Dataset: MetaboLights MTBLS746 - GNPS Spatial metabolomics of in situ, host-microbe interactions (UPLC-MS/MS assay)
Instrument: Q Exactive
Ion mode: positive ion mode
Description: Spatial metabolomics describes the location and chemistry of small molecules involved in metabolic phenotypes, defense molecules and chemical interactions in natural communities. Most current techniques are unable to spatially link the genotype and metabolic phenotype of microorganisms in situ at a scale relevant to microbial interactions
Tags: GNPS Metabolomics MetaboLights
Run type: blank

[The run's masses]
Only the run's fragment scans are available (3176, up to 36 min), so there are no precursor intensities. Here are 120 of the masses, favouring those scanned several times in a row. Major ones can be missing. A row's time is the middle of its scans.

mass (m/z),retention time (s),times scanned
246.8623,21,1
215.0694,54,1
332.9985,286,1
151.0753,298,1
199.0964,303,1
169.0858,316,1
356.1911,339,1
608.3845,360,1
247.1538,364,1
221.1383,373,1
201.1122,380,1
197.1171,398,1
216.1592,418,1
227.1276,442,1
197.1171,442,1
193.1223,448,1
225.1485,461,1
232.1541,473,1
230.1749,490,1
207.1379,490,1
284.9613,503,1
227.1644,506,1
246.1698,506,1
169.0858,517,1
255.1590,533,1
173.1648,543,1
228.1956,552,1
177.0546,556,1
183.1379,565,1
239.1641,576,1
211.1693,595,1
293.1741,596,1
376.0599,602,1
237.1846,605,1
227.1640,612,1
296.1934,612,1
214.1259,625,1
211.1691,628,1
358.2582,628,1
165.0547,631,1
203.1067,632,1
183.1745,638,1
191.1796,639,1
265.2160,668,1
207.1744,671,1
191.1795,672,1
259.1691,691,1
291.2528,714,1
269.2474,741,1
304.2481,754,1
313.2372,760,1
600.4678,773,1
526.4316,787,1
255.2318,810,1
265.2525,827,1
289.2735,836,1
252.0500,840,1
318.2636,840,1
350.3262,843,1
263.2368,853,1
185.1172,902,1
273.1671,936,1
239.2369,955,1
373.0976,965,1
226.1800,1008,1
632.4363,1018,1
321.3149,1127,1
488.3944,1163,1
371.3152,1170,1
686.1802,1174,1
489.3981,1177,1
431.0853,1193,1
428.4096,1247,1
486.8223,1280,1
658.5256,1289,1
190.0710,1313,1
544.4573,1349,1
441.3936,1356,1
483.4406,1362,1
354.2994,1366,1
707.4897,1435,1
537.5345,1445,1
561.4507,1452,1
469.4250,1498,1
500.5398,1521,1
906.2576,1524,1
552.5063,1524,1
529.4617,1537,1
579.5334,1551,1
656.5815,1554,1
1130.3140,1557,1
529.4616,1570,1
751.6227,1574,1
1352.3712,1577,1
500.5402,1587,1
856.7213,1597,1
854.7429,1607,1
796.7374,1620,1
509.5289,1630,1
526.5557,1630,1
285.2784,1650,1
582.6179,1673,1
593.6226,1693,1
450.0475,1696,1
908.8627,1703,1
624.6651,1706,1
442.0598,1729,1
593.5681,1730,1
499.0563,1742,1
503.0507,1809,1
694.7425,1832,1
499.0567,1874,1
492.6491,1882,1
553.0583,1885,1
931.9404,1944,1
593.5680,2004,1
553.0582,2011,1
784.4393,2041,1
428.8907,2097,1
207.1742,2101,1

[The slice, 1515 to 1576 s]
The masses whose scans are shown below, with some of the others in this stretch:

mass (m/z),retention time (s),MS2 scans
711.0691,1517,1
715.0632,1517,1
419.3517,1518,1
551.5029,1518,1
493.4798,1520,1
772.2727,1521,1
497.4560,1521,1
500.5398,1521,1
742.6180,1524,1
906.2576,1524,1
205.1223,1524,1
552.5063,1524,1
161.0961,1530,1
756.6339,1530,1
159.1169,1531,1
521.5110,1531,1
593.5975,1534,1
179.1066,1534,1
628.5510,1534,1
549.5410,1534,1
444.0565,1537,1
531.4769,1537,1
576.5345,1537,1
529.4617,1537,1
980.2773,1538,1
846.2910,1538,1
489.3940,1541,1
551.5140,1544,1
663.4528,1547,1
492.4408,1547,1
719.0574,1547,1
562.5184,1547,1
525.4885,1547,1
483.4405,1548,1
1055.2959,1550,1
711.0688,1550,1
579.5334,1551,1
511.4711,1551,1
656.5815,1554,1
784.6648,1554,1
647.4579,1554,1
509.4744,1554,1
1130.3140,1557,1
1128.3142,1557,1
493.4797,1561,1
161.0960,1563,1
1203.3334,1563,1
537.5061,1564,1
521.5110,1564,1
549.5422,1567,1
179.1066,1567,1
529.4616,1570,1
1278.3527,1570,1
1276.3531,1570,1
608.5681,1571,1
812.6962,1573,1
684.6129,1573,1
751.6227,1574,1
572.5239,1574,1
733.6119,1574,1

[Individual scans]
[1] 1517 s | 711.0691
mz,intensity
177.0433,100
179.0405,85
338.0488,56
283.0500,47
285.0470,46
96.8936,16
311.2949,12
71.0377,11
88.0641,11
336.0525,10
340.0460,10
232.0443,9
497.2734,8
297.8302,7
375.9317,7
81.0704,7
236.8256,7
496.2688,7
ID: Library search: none. Formula: undetermined. Fragments with one fitting formula: 81.0704 C6H9+.

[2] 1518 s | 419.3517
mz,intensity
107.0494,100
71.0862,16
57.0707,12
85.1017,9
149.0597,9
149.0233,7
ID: The ion is C27H47O3+. Likely class: Fatty Acyls.
Annotated peaks: 57.0707 C4H9+; 71.0862 C5H11+; 85.1017 C6H13+; 107.0494 C7H7O+; 149.0597 C9H9O2+

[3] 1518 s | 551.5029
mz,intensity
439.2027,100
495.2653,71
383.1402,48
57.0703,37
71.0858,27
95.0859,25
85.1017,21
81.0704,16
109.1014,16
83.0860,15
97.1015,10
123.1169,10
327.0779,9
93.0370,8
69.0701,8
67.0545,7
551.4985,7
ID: The ion is C35H67O4+. Much of the strong signal is not assigned to this ion.

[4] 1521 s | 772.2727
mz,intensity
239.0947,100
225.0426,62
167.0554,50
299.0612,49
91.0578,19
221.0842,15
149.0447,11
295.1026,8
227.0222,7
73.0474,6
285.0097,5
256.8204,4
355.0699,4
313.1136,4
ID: Likely siloxane background ion.

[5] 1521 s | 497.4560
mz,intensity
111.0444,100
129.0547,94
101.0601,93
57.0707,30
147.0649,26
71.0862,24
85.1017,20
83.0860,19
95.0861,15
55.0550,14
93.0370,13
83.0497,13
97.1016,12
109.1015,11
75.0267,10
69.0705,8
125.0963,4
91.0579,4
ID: The ion is C31H61O4+. Likely class: Fatty Acyls.
Annotated peaks: 55.0550 C4H7+; 57.0707 C4H9+; 69.0705 C5H9+; 71.0862 C5H11+; 83.0497 C5H7O+; 83.0860 C6H11+; 85.1017 C6H13+; 95.0861 C7H11+; 97.1016 C7H13+; 101.0601 C5H9O2+; 109.1015 C8H13+; 111.0444 C6H7O2+; 125.0963 C8H13O+; 129.0547 C6H9O3+; 147.0649 C6H11O4+

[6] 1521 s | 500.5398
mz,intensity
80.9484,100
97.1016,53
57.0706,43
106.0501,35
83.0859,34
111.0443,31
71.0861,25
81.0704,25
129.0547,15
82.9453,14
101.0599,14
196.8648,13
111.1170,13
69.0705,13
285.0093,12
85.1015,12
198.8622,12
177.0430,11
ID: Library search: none. Formula: undetermined. Fragments with one fitting formula: 129.0547 C6H9O3+, 111.1170 C8H15+, 111.0443 C6H7O2+, 106.0501 C3H8NO3+, 101.0599 C5H9O2+, 97.1016 C7H13+, 85.1015 C6H13+, 83.0859 C6H11+, 81.0704 C6H9+, 71.0861 C5H11+, 69.0705 C5H9+, 57.0706 C4H9+.

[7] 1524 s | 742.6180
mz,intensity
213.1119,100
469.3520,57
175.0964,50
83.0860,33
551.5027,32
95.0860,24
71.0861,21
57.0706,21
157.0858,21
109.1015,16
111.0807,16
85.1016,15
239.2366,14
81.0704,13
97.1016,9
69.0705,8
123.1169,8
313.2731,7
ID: Likely formula C43H80O8 ([M+NH4]+, ion C43H84NO8+). Likely class: Glycerolipids.
Annotated peaks: 57.0706 C4H9+; 69.0705 C5H9+; 71.0861 C5H11+; 81.0704 C6H9+; 83.0860 C6H11+; 85.1016 C6H13+; 95.0860 C7H11+; 97.1016 C7H13+; 109.1015 C8H13+; 111.0807 C7H11O+; 123.1169 C9H15+; 157.0858 C8H13O3+; 175.0964 C8H15O4+; 213.1119 C11H17O4+; 239.2366 C16H31O+; 469.3520 C27H49O6+; 551.5027 C35H67O4+

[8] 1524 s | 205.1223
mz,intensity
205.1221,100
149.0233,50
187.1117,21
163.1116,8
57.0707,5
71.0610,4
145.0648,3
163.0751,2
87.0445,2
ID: Ion formula probably C13H17O2+. May be an in-source fragment.

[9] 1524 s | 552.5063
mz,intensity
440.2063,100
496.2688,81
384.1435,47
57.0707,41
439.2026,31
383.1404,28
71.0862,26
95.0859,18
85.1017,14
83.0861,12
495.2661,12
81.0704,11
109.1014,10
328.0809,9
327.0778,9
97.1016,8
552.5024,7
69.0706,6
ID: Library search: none. Formula: undetermined. Fragments with one fitting formula: 109.1014 C8H13+, 97.1016 C7H13+, 95.0859 C7H11+, 85.1017 C6H13+, 83.0861 C6H11+, 81.0704 C6H9+, 71.0862 C5H11+, 69.0706 C5H9+, 57.0707 C4H9+.

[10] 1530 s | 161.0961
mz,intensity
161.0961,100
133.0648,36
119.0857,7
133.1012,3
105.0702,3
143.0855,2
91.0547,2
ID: The ion is C11H13O+.
Annotated peaks: 91.0547 C7H7+ (loss of C4H6O); 105.0702 C8H9+ (loss of C3H4O); 119.0857 C9H11+ (loss of C2H2O); 133.0648 C9H9O+ (loss of C2H4); 133.1012 C10H13+ (loss of CO); 143.0855 C11H11+ (loss of H2O); 161.0961 precursor

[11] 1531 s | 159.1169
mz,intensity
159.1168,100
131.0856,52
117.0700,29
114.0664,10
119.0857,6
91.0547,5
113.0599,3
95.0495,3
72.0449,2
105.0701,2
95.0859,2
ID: The ion is C12H15+.
Annotated peaks: 91.0547 C7H7+ (loss of C5H8); 95.0859 C7H11+ (loss of C5H4); 105.0701 C8H9+ (loss of C4H6); 117.0700 C9H9+ (loss of C3H6); 119.0857 C9H11+ (loss of C3H4); 131.0856 C10H11+ (loss of C2H4); 159.1168 precursor

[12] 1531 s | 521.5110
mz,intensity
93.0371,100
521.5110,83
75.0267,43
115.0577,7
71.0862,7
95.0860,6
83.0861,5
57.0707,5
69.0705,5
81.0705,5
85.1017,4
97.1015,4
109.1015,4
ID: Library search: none. Formula: undetermined. Fragments with one fitting formula: 95.0860 C7H11+, 83.0861 C6H11+, 81.0705 C6H9+, 71.0862 C5H11+, 69.0705 C5H9+, 57.0707 C4H9+.

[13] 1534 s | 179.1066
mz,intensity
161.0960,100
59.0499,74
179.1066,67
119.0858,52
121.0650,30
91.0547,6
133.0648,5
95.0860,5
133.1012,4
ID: Likely formula C11H14O2 ([M+H]+, ion C11H15O2+). Likely class: Organooxygen compounds.
Annotated peaks: 59.0499 C3H7O+; 91.0547 C7H7+ (loss of C4H8O2); 95.0860 C7H11+ (loss of C4H4O2); 119.0858 C9H11+ (loss of C2H4O2); 121.0650 C8H9O+ (loss of C3H6O); 133.0648 C9H9O+ (loss of C2H6O); 133.1012 C10H13+ (loss of CH2O2); 161.0960 C11H13O+ (loss of H2O); 179.1066 precursor
Candidates for C11H14O2 [M+H]+, with the chance of each: 1-[4-(2-hydroxypropan-2-yl)phenyl]ethanone, CC(=O)c1ccc(C(C)(C)O)cc1: 0.31; 1-[3-(2-hydroxypropan-2-yl)phenyl]ethanone, CC(=O)c1cccc(C(C)(C)O)c1: 0.08; other: 0.61

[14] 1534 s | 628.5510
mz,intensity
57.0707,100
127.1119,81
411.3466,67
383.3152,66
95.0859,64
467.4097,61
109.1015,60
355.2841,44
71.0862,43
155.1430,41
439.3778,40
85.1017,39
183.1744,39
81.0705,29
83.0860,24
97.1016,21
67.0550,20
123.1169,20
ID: [M+NH4]+ of TG 34:0, C37H70O6 (rule-based lipid annotation).
Annotated peaks: 57.0707 C4H9+; 67.0550 C5H7+; 71.0862 C5H11+; 81.0705 C6H9+; 83.0860 C6H11+; 85.1017 C6H13+; 95.0859 C7H11+; 97.1016 C7H13+; 109.1015 C8H13+; 123.1169 C9H15+; 127.1119 C8H15O+; 155.1430 C10H19O+; 183.1744 C12H23O+; 355.2841 C21H39O4+; 383.3152 C23H43O4+; 411.3466 C25H47O4+; 439.3778 C27H51O4+; 467.4097 C29H55O4+

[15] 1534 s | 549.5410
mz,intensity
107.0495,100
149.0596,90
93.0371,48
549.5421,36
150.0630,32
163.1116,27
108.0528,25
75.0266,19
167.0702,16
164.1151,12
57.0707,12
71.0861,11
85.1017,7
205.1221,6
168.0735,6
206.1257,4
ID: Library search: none. Formula: undetermined. Fragments with one fitting formula: 107.0495 C7H7O+, 85.1017 C6H13+, 71.0861 C5H11+, 57.0707 C4H9+.

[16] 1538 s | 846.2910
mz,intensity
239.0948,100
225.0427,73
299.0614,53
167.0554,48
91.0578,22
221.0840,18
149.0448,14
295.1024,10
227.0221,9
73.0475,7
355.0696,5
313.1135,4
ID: Likely siloxane background ion.

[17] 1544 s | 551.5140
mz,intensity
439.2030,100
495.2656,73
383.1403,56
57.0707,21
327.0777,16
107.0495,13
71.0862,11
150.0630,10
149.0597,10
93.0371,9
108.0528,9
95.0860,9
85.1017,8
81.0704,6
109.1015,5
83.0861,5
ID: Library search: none. Formula: undetermined. Fragments with one fitting formula: 109.1015 C8H13+, 107.0495 C7H7O+, 95.0860 C7H11+, 85.1017 C6H13+, 81.0704 C6H9+, 71.0862 C5H11+, 57.0707 C4H9+.

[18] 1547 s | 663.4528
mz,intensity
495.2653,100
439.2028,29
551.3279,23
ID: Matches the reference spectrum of Tris(2,4-di-tert-butylphenyl)phosphate. Formula C42H63O4P, ion [M+H]+, structure CC(C)(C)c1ccc(OP(=O)(Oc2ccc(C(C)(C)C)cc2C(C)(C)C)Oc2ccc(C(C)(C)C)cc2C(C)(C)C)c(C(C)(C)C)c1.
Annotated peaks: 439.2028 C26H32O4P+; 495.2653 C30H40O4P+; 551.3279 C34H48O4P+

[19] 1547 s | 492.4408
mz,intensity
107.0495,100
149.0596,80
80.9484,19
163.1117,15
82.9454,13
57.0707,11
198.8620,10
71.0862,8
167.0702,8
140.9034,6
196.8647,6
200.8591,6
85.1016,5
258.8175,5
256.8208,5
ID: Likely formula C31H54O3 ([M+NH4]+, ion C31H58NO3+).
Annotated peaks: 57.0707 C4H9+; 71.0862 C5H11+; 85.1016 C6H13+; 107.0495 C7H7O+; 149.0596 C9H9O2+; 163.1117 C11H15O+; 167.0702 C9H11O3+
Candidates for C31H54O3 [M+NH4]+, with the chance of each: octadecyl 3-(3-tert-butyl-4-hydroxyphenyl)propanoate, CCCCCCCCCCCCCCCCCCOC(=O)CCc1ccc(O)c(C(C)(C)C)c1: 0.24; tetradecyl 3-(3,5-ditert-butyl-4-hydroxyphenyl)propanoate, CCCCCCCCCCCCCCOC(=O)CCc1cc(C(C)(C)C)c(O)c(C(C)(C)C)c1: 0.15; octadecan-2-yl 3-(3-tert-butyl-4-hydroxyphenyl)propanoate, CCCCCCCCCCCCCCCCC(C)OC(=O)CCc1ccc(O)c(C(C)(C)C)c1: 0.04; other: 0.57

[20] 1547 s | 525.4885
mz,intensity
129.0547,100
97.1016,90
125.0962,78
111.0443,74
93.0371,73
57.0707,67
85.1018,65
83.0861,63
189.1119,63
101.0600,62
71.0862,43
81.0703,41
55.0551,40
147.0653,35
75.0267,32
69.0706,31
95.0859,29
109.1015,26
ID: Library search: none. Candidate ion formulas, none certain: C33H65O4+, score 0.83. The first would be C33H64O4 as [M+H]+. Under C33H65O4+: assigned ions: 189.1119 C9H17O4+, 147.0653 C6H11O4+, 129.0547 C6H9O3+, 125.0962 C8H13O+, 111.0443 C6H7O2+, 109.1015 C8H13+, 101.0600 C5H9O2+, 97.1016 C7H13+, 95.0859 C7H11+, 85.1018 C6H13+, 83.0861 C6H11+, 81.0703 C6H9+, 71.0862 C5H11+, 69.0706 C5H9+, 57.0707 C4H9+, 55.0551 C4H7+.

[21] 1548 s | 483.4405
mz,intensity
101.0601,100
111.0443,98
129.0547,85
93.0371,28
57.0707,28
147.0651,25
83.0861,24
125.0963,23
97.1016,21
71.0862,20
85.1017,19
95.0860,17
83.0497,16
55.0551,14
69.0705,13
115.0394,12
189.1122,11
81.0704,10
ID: Likely formula C30H58O4 ([M+H]+, ion C30H59O4+). Likely class: Fatty Acyls.
Annotated peaks: 55.0551 C4H7+; 57.0707 C4H9+; 69.0705 C5H9+; 71.0862 C5H11+; 81.0704 C6H9+; 83.0497 C5H7O+; 83.0861 C6H11+; 85.1017 C6H13+; 95.0860 C7H11+; 97.1016 C7H13+; 101.0601 C5H9O2+; 111.0443 C6H7O2+; 115.0394 C5H7O3+; 125.0963 C8H13O+; 129.0547 C6H9O3+; 147.0651 C6H11O4+; 189.1122 C9H17O4+
Candidates for C30H58O4 [M+H]+, with the chance of each: 6-oxo-6-tetracosoxyhexanoic acid, CCCCCCCCCCCCCCCCCCCCCCCCOC(=O)CCCCC(=O)O: 0.08; didodecyl hexanedioate, CCCCCCCCCCCCOC(=O)CCCCC(=O)OCCCCCCCCCCCC: 0.06; 6-O-tridecyl 1-O-undecyl hexanedioate, CCCCCCCCCCCCCOC(=O)CCCCC(=O)OCCCCCCCCCCC: 0.04; other: 0.82

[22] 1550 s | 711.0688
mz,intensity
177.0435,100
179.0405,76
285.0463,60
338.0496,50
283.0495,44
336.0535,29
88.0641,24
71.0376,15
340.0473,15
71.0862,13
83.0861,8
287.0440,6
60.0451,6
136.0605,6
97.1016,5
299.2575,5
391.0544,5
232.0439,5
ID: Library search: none. Formula: undetermined. Fragments with one fitting formula: 97.1016 C7H13+, 83.0861 C6H11+, 71.0862 C5H11+, 60.0451 C2H6NO+.

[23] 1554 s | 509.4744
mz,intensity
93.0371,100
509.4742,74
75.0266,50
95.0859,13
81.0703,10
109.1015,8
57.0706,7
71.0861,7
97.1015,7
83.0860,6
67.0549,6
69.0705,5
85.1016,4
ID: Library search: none. Candidate ion formulas, none certain: C33H65OS+, score 0.13. Fragments with one fitting formula: 109.1015 C8H13+, 97.1015 C7H13+, 95.0859 C7H11+, 83.0860 C6H11+, 81.0703 C6H9+, 71.0861 C5H11+, 69.0705 C5H9+, 67.0549 C5H7+, 57.0706 C4H9+.

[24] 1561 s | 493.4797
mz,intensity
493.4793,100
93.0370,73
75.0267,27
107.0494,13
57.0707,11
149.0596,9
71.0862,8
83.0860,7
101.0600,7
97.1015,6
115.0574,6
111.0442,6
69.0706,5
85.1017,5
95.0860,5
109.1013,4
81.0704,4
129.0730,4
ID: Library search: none. Formula: undetermined. Fragments with one fitting formula: 111.0442 C6H7O2+, 109.1013 C8H13+, 107.0494 C7H7O+, 101.0600 C5H9O2+, 97.1015 C7H13+, 95.0860 C7H11+, 85.1017 C6H13+, 83.0860 C6H11+, 81.0704 C6H9+, 71.0862 C5H11+, 69.0706 C5H9+, 57.0707 C4H9+.

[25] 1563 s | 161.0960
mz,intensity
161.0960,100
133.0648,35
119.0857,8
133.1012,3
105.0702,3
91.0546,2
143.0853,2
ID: The ion is C11H13O+.
Annotated peaks: 91.0546 C7H7+ (loss of C4H6O); 105.0702 C8H9+ (loss of C3H4O); 119.0857 C9H11+ (loss of C2H2O); 133.0648 C9H9O+ (loss of C2H4); 133.1012 C10H13+ (loss of CO); 143.0853 C11H11+ (loss of H2O); 161.0960 precursor

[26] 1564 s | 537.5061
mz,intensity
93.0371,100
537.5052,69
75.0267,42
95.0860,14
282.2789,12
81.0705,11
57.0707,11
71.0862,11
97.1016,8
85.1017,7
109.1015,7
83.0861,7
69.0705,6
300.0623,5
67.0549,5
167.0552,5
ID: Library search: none. Candidate ion formulas, none certain: C35H69OS+, score 0.49. Fragments with one fitting formula: 109.1015 C8H13+, 97.1016 C7H13+, 95.0860 C7H11+, 85.1017 C6H13+, 83.0861 C6H11+, 81.0705 C6H9+, 71.0862 C5H11+, 69.0705 C5H9+, 57.0707 C4H9+.

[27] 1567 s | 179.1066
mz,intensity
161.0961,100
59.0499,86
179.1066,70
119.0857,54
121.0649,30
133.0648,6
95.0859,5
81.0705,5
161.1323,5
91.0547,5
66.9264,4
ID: The ion is C11H15O2+. Likely class: Organooxygen compounds.
Annotated peaks: 59.0499 C3H7O+; 81.0705 C6H9+ (loss of C5H6O2); 91.0547 C7H7+ (loss of C4H8O2); 95.0859 C7H11+ (loss of C4H4O2); 119.0857 C9H11+ (loss of C2H4O2); 121.0649 C8H9O+ (loss of C3H6O); 133.0648 C9H9O+ (loss of C2H6O); 161.0961 C11H13O+ (loss of H2O); 179.1066 precursor

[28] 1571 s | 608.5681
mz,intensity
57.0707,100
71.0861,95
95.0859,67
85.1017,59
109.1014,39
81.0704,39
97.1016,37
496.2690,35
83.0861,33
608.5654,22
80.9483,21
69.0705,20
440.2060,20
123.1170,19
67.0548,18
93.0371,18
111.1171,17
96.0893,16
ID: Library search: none. Formula: undetermined. Fragments with one fitting formula: 123.1170 C9H15+, 111.1171 C8H15+, 109.1014 C8H13+, 97.1016 C7H13+, 95.0859 C7H11+, 85.1017 C6H13+, 83.0861 C6H11+, 81.0704 C6H9+, 71.0861 C5H11+, 69.0705 C5H9+, 67.0548 C5H7+, 57.0707 C4H9+.

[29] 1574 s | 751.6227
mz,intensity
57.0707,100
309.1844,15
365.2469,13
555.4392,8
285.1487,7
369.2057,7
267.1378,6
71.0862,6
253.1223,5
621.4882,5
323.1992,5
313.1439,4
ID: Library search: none. Candidate ion formulas, none certain: C42H88O8P+, score 0.12. Fragments with one fitting formula: 71.0862 C5H11+, 57.0707 C4H9+.

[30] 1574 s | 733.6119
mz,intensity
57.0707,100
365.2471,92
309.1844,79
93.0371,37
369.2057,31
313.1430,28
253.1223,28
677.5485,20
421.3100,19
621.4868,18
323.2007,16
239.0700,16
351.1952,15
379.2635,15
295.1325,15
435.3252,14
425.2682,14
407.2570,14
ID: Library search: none. Candidate ion formulas, none certain: C42H86O7P+, score 0.45. Fragments with one fitting formula: 57.0707 C4H9+.

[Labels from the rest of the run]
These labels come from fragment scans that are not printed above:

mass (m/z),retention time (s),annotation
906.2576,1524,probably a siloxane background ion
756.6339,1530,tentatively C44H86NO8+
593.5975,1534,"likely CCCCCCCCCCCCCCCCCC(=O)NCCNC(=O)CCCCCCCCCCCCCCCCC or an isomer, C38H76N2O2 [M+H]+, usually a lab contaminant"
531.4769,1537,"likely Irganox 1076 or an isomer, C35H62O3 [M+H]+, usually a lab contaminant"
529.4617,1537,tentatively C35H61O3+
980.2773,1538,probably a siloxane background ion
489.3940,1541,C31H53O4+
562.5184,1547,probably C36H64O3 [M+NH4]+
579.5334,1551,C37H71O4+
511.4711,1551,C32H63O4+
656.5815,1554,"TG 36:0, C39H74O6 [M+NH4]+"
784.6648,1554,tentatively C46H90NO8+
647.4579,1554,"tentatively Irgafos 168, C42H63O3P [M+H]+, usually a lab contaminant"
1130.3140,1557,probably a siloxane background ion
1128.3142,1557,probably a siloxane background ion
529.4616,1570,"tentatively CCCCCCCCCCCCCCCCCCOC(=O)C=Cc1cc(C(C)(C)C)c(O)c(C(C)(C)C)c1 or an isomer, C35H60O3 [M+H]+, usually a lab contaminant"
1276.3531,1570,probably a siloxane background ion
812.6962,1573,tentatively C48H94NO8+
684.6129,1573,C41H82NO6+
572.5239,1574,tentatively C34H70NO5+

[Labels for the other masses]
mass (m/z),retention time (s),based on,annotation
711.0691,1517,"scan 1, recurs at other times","unknown (perhaps background, or a peak's tail)"
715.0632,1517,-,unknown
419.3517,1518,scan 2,C27H47O3+
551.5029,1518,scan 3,probably C35H67O4+ (the spectrum may be mixed)
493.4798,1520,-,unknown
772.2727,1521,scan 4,probably a siloxane background ion
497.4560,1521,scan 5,C31H61O4+
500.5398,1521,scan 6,unknown
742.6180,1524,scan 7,probably C43H80O8 [M+NH4]+
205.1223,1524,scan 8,tentatively C13H17O2+
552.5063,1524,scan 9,unknown
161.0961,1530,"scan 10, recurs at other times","C11H13O+ (perhaps background, or a peak's tail)"
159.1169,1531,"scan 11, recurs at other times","C12H15+ (perhaps background, or a peak's tail)"
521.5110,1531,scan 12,unknown
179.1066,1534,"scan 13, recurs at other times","probably C11H14O2 [M+H]+ (perhaps background, or a peak's tail)"
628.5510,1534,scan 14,"TG 34:0, C37H70O6 [M+NH4]+"
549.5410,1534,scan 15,unknown
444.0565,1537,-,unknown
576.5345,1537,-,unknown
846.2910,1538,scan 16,probably a siloxane background ion
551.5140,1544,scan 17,unknown
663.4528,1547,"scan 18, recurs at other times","putatively Tris(2,4-di-tert-butylphenyl)phosphate, C42H63O4P [M+H]+, usually a lab contaminant (perhaps background, or a peak's tail)"
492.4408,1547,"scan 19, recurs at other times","probably C31H54O3 [M+NH4]+ (perhaps background, or a peak's tail)"
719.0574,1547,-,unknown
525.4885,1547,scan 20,unknown
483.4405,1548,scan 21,probably C30H58O4 [M+H]+
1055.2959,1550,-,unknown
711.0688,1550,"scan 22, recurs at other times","unknown (perhaps background, or a peak's tail)"
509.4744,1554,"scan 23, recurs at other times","unknown (perhaps background, or a peak's tail)"
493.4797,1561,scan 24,unknown
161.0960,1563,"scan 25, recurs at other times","C11H13O+ (perhaps background, or a peak's tail)"
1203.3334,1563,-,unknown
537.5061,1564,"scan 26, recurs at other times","unknown (perhaps background, or a peak's tail)"
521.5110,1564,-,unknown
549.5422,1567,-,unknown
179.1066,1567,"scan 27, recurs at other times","C11H15O2+ (perhaps background, or a peak's tail)"
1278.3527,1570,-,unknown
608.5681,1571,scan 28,unknown
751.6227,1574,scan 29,unknown
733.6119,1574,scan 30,unknown